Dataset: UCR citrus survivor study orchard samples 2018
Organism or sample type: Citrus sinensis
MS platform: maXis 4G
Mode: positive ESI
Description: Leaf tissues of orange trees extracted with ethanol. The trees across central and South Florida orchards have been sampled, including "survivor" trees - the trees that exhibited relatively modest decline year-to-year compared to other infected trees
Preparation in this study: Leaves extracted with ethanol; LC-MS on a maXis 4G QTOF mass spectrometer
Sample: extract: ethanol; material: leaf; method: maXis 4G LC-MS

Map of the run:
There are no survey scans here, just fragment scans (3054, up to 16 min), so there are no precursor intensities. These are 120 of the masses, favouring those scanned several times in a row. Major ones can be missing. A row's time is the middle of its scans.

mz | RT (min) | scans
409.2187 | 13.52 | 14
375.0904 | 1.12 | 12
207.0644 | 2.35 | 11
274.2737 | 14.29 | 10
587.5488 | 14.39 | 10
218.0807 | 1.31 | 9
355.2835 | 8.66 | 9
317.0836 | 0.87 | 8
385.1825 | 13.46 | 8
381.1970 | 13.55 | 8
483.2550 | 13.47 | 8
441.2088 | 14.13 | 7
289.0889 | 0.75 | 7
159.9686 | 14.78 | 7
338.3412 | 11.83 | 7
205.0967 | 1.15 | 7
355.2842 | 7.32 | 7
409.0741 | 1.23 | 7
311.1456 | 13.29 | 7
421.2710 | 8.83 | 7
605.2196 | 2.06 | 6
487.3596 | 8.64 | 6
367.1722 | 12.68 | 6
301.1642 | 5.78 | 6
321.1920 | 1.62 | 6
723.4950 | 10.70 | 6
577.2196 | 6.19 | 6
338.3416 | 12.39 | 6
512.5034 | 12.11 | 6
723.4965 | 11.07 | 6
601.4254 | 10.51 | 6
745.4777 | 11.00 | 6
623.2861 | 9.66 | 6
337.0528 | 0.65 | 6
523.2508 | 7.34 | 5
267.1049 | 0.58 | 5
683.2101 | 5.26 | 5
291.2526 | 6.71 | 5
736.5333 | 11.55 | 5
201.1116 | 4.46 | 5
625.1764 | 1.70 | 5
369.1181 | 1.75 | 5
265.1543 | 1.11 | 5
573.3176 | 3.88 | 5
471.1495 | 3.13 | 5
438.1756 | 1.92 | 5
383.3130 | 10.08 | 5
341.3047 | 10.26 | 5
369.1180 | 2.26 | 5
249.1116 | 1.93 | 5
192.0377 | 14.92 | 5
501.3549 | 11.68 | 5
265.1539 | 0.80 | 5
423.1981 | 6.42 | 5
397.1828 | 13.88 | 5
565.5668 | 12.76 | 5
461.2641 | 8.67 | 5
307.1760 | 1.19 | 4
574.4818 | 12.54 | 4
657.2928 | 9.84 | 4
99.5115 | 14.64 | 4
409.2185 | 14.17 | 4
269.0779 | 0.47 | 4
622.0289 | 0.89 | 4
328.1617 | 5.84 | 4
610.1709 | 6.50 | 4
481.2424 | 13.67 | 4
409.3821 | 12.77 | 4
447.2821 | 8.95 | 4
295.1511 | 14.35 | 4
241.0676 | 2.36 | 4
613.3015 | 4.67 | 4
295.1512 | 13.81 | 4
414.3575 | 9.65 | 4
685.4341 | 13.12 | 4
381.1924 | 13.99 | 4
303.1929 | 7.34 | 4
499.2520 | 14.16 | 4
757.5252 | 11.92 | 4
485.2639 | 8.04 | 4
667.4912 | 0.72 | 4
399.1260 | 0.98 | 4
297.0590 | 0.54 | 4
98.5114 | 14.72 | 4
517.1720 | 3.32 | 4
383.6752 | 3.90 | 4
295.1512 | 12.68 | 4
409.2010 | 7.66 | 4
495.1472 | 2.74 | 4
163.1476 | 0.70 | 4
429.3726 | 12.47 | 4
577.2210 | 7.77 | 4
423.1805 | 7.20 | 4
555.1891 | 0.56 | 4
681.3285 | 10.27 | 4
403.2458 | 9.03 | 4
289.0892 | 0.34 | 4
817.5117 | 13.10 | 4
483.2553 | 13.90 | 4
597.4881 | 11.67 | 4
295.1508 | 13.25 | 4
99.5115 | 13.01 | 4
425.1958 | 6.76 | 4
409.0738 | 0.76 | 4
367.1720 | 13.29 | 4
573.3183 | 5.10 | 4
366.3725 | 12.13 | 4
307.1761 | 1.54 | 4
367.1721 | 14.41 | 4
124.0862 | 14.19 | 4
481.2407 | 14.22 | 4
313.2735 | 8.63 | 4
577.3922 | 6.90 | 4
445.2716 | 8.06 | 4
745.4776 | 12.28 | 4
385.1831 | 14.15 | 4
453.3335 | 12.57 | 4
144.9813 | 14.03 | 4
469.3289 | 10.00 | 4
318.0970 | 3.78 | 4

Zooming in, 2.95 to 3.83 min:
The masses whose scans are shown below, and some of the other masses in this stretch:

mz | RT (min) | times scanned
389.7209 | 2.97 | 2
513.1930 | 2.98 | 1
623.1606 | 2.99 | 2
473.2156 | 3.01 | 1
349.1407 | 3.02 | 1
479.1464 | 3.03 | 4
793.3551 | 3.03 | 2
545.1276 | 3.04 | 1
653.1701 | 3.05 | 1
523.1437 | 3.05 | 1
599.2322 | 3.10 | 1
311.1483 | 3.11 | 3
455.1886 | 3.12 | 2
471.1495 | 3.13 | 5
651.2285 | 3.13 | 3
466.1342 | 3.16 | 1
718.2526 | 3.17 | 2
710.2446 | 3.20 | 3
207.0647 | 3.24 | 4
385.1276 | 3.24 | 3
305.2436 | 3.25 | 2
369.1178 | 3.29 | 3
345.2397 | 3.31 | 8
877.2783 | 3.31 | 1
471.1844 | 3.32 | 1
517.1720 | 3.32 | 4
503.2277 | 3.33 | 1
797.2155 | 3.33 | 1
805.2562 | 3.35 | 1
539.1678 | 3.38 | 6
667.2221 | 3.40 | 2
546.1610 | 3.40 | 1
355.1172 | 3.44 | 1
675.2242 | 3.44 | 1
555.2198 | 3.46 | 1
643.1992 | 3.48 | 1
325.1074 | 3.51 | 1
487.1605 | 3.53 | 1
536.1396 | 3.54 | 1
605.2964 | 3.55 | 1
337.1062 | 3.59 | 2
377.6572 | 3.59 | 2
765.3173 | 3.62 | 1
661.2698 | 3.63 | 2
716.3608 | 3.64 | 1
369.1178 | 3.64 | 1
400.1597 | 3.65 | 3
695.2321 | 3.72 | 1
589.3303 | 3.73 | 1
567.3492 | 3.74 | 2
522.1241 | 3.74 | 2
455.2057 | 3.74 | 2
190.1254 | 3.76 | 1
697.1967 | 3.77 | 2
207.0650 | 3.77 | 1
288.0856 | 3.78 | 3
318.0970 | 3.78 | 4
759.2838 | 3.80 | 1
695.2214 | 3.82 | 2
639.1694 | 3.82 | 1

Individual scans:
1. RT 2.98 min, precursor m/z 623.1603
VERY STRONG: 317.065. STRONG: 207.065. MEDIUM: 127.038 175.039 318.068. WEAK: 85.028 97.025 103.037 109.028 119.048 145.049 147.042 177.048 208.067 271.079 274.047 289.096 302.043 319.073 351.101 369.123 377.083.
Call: Tentatively COc1cc(-c2oc3cc(O)cc(O)c3c(=O)c2OC2OC(COC(=O)CC(C)(O)CC(=O)O)C(O)C(O)C2O)ccc1O or a related isomer (C28H30O16, [M+H]+).
Possible structures for C28H30O16 [M+H]+ (probability):
COc1cc(-c2oc3cc(O)cc(O)c3c(=O)c2OC2OC(COC(=O)CC(C)(O)CC(=O)O)C(O)C(O)C2O)ccc1O, p=0.23
something else, p=0.77
Peaks:
85.028 = C4H5O2+
127.038 = C6H7O3+
145.049 = C6H9O4+
175.039 = C10H7O3+
207.065 = C11H11O4+
317.065 = C16H13O7+

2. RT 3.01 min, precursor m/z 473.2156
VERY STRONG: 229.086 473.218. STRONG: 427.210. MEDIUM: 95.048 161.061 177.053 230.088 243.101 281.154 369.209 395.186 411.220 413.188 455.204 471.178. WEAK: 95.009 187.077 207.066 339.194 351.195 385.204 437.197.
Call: Tentative composition C26H33O8+.
Possible structures for C26H32O8 [M+H]+ (probability):
CC1(C)OC2CC(=O)OCC23C1CC(O)C1(C)C3CCC2(C)C(c3ccoc3)OC(=O)C3OC321, p=0.10
Isoobacunoic acid, CC1(C)OC(CC(=O)O)C2(C)C1CC(=O)C1(C)C2CCC2(C)C(c3ccoc3)OC(=O)C3OC321, p=0.04
something else, p=0.86
Peaks:
229.086 = C14H13O3+
243.101 = C15H15O3+
339.194 = C22H27O3+
351.195 = C23H27O3+
427.210 = C25H31O6+
455.204 = C26H31O7+
473.218 = C26H33O8+ (precursor)

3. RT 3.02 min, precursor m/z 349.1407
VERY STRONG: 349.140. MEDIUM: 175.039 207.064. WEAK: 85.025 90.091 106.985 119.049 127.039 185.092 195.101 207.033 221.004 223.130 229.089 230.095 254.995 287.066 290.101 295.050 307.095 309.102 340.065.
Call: Tentative composition C20H22NaO4+.

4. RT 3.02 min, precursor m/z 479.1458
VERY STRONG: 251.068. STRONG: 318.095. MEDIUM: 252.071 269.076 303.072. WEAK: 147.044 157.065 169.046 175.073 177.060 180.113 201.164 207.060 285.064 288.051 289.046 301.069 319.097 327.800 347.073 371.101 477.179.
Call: Composition C28H24NaO6+; not identified further. A better scan would help confirm this.
Peaks:
147.044 = C9H7O2+
251.068 = C14H12NaO3+
269.076 = C14H14NaO4+

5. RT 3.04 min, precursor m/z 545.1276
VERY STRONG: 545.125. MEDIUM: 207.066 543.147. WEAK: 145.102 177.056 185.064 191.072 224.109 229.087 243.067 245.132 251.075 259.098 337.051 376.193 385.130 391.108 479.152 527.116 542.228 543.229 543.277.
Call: Composition C24H26NaO13+; not identified further. This ion alone may not settle the call.

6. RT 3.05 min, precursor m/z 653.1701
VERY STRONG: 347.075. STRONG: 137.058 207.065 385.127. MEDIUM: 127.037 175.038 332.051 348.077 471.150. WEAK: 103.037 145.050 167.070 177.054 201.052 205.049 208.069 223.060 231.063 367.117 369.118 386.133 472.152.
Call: Tentative composition C29H33O17+. This ion alone may not settle the call.
Peaks:
137.058 = C8H9O2+
167.070 = C9H11O3+
175.038 = C10H7O3+
177.054 = C10H9O3+
205.049 = C11H9O4+
207.065 = C11H11O4+
223.060 = C11H11O5+
332.051 = C16H12O8+•
347.075 = C17H15O8+
367.117 = C21H19O6+
385.127 = C21H21O7+

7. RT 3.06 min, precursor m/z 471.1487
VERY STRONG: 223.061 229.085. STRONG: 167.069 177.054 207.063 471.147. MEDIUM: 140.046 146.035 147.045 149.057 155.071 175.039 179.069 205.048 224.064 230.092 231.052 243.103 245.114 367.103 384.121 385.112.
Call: Tentative composition C21H27O12+. A better scan would help confirm this.
Peaks:
140.046 = C7H8O3+•
146.035 = C9H6O2+•
167.069 = C9H11O3+
175.039 = C10H7O3+
177.054 = C10H9O3+
179.069 = C10H11O3+
205.048 = C11H9O4+
229.085 = C14H13O3+
385.112 = C17H21O10+
471.147 = C21H27O12+ (precursor)

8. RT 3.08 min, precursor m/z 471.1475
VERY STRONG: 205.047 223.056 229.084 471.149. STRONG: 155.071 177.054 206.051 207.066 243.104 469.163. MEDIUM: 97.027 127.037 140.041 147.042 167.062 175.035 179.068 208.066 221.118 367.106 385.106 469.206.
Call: Tentative composition C21H27O12+. A better scan would help confirm this.

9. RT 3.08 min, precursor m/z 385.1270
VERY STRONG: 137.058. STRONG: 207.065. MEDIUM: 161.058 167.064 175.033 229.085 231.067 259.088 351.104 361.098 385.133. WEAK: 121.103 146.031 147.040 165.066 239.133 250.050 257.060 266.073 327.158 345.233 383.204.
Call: Composition C21H21O7+; not identified further. A better scan would help confirm this. Much of the strong signal is not assigned to this ion.

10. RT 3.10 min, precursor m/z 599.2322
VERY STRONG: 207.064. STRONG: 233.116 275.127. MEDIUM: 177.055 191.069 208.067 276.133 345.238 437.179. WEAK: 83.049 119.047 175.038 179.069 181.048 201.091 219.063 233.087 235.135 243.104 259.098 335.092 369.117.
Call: Composition C28H39O14+; not identified further.
Peaks:
83.049 = C5H7O+
175.038 = C10H7O3+
179.069 = C10H11O3+
181.048 = C9H9O4+
191.069 = C11H11O3+
201.091 = C13H13O2+
207.064 = C11H11O4+
219.063 = C12H11O4+
233.116 = C14H17O3+
275.127 = C16H19O4+
369.117 = C17H21O9+
437.179 = C22H29O9+

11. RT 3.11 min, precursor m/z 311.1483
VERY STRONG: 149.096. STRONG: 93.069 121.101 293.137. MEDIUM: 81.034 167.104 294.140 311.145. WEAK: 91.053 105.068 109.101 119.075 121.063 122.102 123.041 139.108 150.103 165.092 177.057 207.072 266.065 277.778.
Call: Composition C16H23O6+; not identified further. A better scan would help confirm this.
Peaks:
81.034 = C5H5O+
93.069 = C7H9+
121.101 = C9H13+
149.096 = C10H13O+
293.137 = C16H21O5+
311.145 = C16H23O6+ (precursor)

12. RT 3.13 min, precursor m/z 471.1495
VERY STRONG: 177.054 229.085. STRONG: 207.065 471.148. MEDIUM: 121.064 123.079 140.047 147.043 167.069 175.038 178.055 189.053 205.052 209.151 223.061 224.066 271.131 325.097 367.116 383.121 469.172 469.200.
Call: Likely formula C21H26O12 ([M+H]+, ion C21H27O12+).
Possible structures for C21H26O12 [M+H]+ (probability):
Cc1cc(=O)oc2cc(OC3OC(COC4OCC(O)C(O)C4O)C(O)C(O)C3O)ccc12, p=0.23
something else, p=0.77
Peaks:
121.064 = C8H9O+
140.047 = C7H8O3+•
147.043 = C9H7O2+
167.069 = C9H11O3+
175.038 = C10H7O3+
177.054 = C10H9O3+
207.065 = C11H11O4+
229.085 = C14H13O3+
271.131 = C17H19O3+
471.148 = C21H27O12+ (precursor)

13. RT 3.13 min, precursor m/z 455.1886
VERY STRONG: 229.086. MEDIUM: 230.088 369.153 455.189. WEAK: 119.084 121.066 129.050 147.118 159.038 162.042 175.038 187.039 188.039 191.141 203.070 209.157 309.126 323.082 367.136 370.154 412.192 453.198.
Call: Likely formula C20H32O10 ([M+Na]+, ion C20H32NaO10+). A better scan would help confirm this.
Peaks:
175.038 = C10H7O3+
187.039 = C11H7O3+
229.086 = C14H13O3+
369.153 = C18H25O8+
455.189 = C20H32NaO10+ (precursor)

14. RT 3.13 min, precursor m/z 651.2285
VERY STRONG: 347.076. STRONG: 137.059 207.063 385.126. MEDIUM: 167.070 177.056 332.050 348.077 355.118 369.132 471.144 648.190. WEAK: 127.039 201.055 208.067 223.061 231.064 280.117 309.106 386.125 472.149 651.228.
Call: Tentative composition C31H39O15+.

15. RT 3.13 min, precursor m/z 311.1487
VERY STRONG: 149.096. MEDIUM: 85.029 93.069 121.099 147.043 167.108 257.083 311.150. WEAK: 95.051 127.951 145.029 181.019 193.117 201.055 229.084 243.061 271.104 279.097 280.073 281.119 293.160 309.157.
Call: Tentative composition C16H23O6+.
Peaks:
85.029 = C4H5O2+
93.069 = C7H9+
147.043 = C9H7O2+
149.096 = C10H13O+
229.084 = C14H13O3+
311.150 = C16H23O6+ (precursor)

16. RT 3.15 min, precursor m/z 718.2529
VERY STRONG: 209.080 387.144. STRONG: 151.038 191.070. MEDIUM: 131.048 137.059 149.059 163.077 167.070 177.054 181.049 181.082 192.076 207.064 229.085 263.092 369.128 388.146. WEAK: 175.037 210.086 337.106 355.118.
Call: By mass alone: 167.070 C9H11O3+, 137.059 C8H9O2+. Formula: undetermined. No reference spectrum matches.

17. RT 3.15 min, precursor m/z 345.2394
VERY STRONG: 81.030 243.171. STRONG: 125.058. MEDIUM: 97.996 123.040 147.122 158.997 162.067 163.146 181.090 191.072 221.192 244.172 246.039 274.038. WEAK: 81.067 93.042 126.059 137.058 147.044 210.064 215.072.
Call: Tentative composition C20H34NaO3+.
Peaks:
81.030 = C3H6NaO+
137.058 = C8H9O2+
243.171 = C15H24NaO+

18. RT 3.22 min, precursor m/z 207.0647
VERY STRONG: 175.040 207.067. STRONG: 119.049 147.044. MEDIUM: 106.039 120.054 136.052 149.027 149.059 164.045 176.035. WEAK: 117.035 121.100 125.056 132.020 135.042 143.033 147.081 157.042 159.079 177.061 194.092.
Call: By mass alone: 106.039 C5H4N3+. Formula: undetermined. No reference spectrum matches.

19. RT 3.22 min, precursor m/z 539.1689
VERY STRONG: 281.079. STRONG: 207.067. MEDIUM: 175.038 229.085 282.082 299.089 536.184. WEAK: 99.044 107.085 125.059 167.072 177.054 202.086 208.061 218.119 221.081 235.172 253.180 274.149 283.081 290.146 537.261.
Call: Tentative composition C30H28NaO8+. A better scan would help confirm this.

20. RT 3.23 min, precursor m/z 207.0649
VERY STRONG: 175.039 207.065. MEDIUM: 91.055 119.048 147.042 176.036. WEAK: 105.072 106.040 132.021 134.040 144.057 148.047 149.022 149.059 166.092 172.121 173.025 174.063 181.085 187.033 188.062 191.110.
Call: Composition C11H11O4+; not identified further. A better scan would help confirm this.
Peaks:
91.055 = C7H7+
119.048 = C8H7O+
149.059 = C9H9O2+
175.039 = C10H7O3+
207.065 = C11H11O4+ (precursor)

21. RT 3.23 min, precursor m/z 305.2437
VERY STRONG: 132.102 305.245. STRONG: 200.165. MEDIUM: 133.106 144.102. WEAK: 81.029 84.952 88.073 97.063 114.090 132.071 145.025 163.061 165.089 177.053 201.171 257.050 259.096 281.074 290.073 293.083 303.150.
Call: By mass alone: 144.102 C7H14NO2+, 132.102 C6H14NO2+. Formula: undetermined. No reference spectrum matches.

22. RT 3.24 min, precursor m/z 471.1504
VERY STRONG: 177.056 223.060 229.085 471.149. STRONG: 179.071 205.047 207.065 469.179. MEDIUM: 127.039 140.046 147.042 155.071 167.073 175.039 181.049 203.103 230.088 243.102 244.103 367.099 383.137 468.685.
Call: Tentative composition C21H27O12+. A better scan would help confirm this.

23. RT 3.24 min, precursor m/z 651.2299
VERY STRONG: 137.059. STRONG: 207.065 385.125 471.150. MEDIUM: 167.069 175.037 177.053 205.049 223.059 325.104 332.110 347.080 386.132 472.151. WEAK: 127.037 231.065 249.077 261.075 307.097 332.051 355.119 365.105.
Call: Tentative composition C31H39O15+.
Possible structures for C31H38O15 [M+H]+ (probability):
COc1cc(C2Oc3c(OC)cc(C=CC(=O)OCC4OC(OC(C)(C)C(=O)O)C(O)C(O)C4O)cc3C2CO)cc(OC)c1O (in silico), p=0.10
something else, p=0.90
Peaks:
137.059 = C8H9O2+
167.069 = C9H11O3+
175.037 = C10H7O3+
177.053 = C10H9O3+
205.049 = C11H9O4+
207.065 = C11H11O4+
223.059 = C11H11O5+
261.075 = C14H13O5+
332.110 = C14H20O9+•
347.080 = C10H19O13+
385.125 = C21H21O7+

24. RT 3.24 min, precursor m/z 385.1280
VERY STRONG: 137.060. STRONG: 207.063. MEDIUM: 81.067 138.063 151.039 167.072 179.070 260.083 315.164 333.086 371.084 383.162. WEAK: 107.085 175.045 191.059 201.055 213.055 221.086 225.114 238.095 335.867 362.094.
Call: Tentative composition C21H21O7+. Much of the strong signal is not assigned to this ion.

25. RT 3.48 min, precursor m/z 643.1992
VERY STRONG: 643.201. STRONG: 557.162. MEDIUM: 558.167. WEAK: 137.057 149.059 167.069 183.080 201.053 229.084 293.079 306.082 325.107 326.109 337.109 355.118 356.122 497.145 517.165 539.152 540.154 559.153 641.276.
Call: [M+Na]+ of C30H36O14; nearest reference COc1cc(C2Oc3c(OC)cc(C=CC(=O)OCC4OC(OC(C)(C)C(=O)O)C(O)C(O)C4O)cc3C2CO)ccc1O, or a close isomer. Class: 2-arylbenzofuran flavonoids.
Peaks:
137.057 = C6H10NaO2+
201.053 = C12H9O3+
337.109 = C11H22NaO10+
643.201 = C30H36NaO14+ (precursor)

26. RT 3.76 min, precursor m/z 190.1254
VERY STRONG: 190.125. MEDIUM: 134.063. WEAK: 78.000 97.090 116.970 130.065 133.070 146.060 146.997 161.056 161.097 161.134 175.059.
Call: Likely formula C9H19NOS ([M+H]+, ion C9H20NOS+).

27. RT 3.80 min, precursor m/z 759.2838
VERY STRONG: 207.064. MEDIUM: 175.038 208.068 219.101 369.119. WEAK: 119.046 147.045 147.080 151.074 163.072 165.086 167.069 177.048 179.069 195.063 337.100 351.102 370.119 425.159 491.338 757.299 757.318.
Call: Likely formula C38H46O16 ([M+H]+, ion C38H47O16+). Class: Lignan glycosides.
Possible structures for C38H46O16 [M+H]+ (probability):
COc1cc(CC2COC(c3cc(OC)c(O)c(OC)c3)C2COC2OC(COC(=O)C=Cc3cc(OC)c(O)c(OC)c3)C(O)C(O)C2O)ccc1O (in silico), p=0.14
something else, p=0.86
Peaks:
175.038 = C10H7O3+
207.064 = C11H11O4+
219.101 = C13H15O3+
425.159 = C24H25O7+

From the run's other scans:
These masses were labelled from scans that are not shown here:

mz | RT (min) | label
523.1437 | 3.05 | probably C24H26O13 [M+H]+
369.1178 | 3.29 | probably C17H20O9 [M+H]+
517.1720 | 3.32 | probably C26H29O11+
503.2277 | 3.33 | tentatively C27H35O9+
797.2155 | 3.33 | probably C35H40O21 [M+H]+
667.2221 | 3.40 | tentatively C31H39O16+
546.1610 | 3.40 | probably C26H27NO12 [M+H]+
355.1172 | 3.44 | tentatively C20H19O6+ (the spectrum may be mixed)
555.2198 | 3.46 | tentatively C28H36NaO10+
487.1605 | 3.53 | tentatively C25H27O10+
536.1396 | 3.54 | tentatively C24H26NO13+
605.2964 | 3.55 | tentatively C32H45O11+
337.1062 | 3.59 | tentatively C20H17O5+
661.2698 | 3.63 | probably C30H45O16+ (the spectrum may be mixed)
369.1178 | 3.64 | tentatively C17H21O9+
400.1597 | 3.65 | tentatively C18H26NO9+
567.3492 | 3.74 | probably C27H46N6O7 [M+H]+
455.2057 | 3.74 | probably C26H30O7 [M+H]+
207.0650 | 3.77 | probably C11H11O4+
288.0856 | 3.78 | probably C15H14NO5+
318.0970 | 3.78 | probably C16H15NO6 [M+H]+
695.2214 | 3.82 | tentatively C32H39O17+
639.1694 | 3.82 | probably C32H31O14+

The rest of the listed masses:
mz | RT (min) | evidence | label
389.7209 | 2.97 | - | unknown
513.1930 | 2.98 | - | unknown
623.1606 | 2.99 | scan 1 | tentatively COc1cc(-c2oc3cc(O)cc(O)c3c(=O)c2OC2OC(COC(=O)CC(C)(O)CC(=O)O)C(O)C(O)C2O)ccc1O or an isomer, C28H30O16 [M+H]+
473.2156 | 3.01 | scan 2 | tentatively C26H33O8+
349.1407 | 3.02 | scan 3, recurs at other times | tentatively C20H22NaO4+ (perhaps background, or a peak's tail)
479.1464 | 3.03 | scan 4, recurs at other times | probably C28H24NaO6+ (perhaps background, or a peak's tail)
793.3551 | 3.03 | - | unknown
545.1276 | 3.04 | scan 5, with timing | probably [M+Na]+ of the molecule that gives 523.1437 (C24H26O13)
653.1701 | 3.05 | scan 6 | tentatively C29H33O17+
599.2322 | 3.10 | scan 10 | C28H39O14+
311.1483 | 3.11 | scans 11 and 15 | probably C16H23O6+
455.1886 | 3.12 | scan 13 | probably C20H32O10 [M+Na]+
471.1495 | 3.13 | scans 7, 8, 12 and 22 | probably C21H26O12 [M+H]+
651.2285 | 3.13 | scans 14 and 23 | tentatively C31H39O15+
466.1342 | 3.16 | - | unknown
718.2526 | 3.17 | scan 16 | unknown
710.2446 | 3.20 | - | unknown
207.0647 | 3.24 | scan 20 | probably C11H11O4+
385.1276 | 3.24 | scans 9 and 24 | probably C21H21O7+ (the spectrum may be mixed)
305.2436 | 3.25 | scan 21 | unknown
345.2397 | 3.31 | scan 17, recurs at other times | tentatively C20H34NaO3+ (perhaps background, or a peak's tail)
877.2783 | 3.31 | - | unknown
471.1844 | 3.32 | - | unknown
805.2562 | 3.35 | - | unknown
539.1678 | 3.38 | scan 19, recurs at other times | tentatively C30H28NaO8+ (perhaps background, or a peak's tail)
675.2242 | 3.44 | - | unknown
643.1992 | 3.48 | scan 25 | tentatively COc1cc(C2Oc3c(OC)cc(C=CC(=O)OCC4OC(OC(C)(C)C(=O)O)C(O)C(O)C4O)cc3C2CO)ccc1O or an isomer, C30H36O14 [M+Na]+
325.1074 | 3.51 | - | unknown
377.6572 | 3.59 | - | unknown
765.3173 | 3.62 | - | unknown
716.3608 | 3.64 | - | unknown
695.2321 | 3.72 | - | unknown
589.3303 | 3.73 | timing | probably [M+Na]+ of the molecule that gives 567.3492 (C27H46N6O7)
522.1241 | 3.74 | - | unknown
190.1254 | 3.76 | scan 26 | probably C9H19NOS [M+H]+
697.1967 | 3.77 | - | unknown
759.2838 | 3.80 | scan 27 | probably C38H46O16 [M+H]+

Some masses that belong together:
- At 3.05 min, 2 masses probably come from one molecule, C24H26O13: 523.1437 [M+H]+ and 545.1276 [M+Na]+.
- At 3.74 min, 2 masses probably come from one molecule, C27H46N6O7: 567.3492 [M+H]+ and 589.3303 [M+Na]+.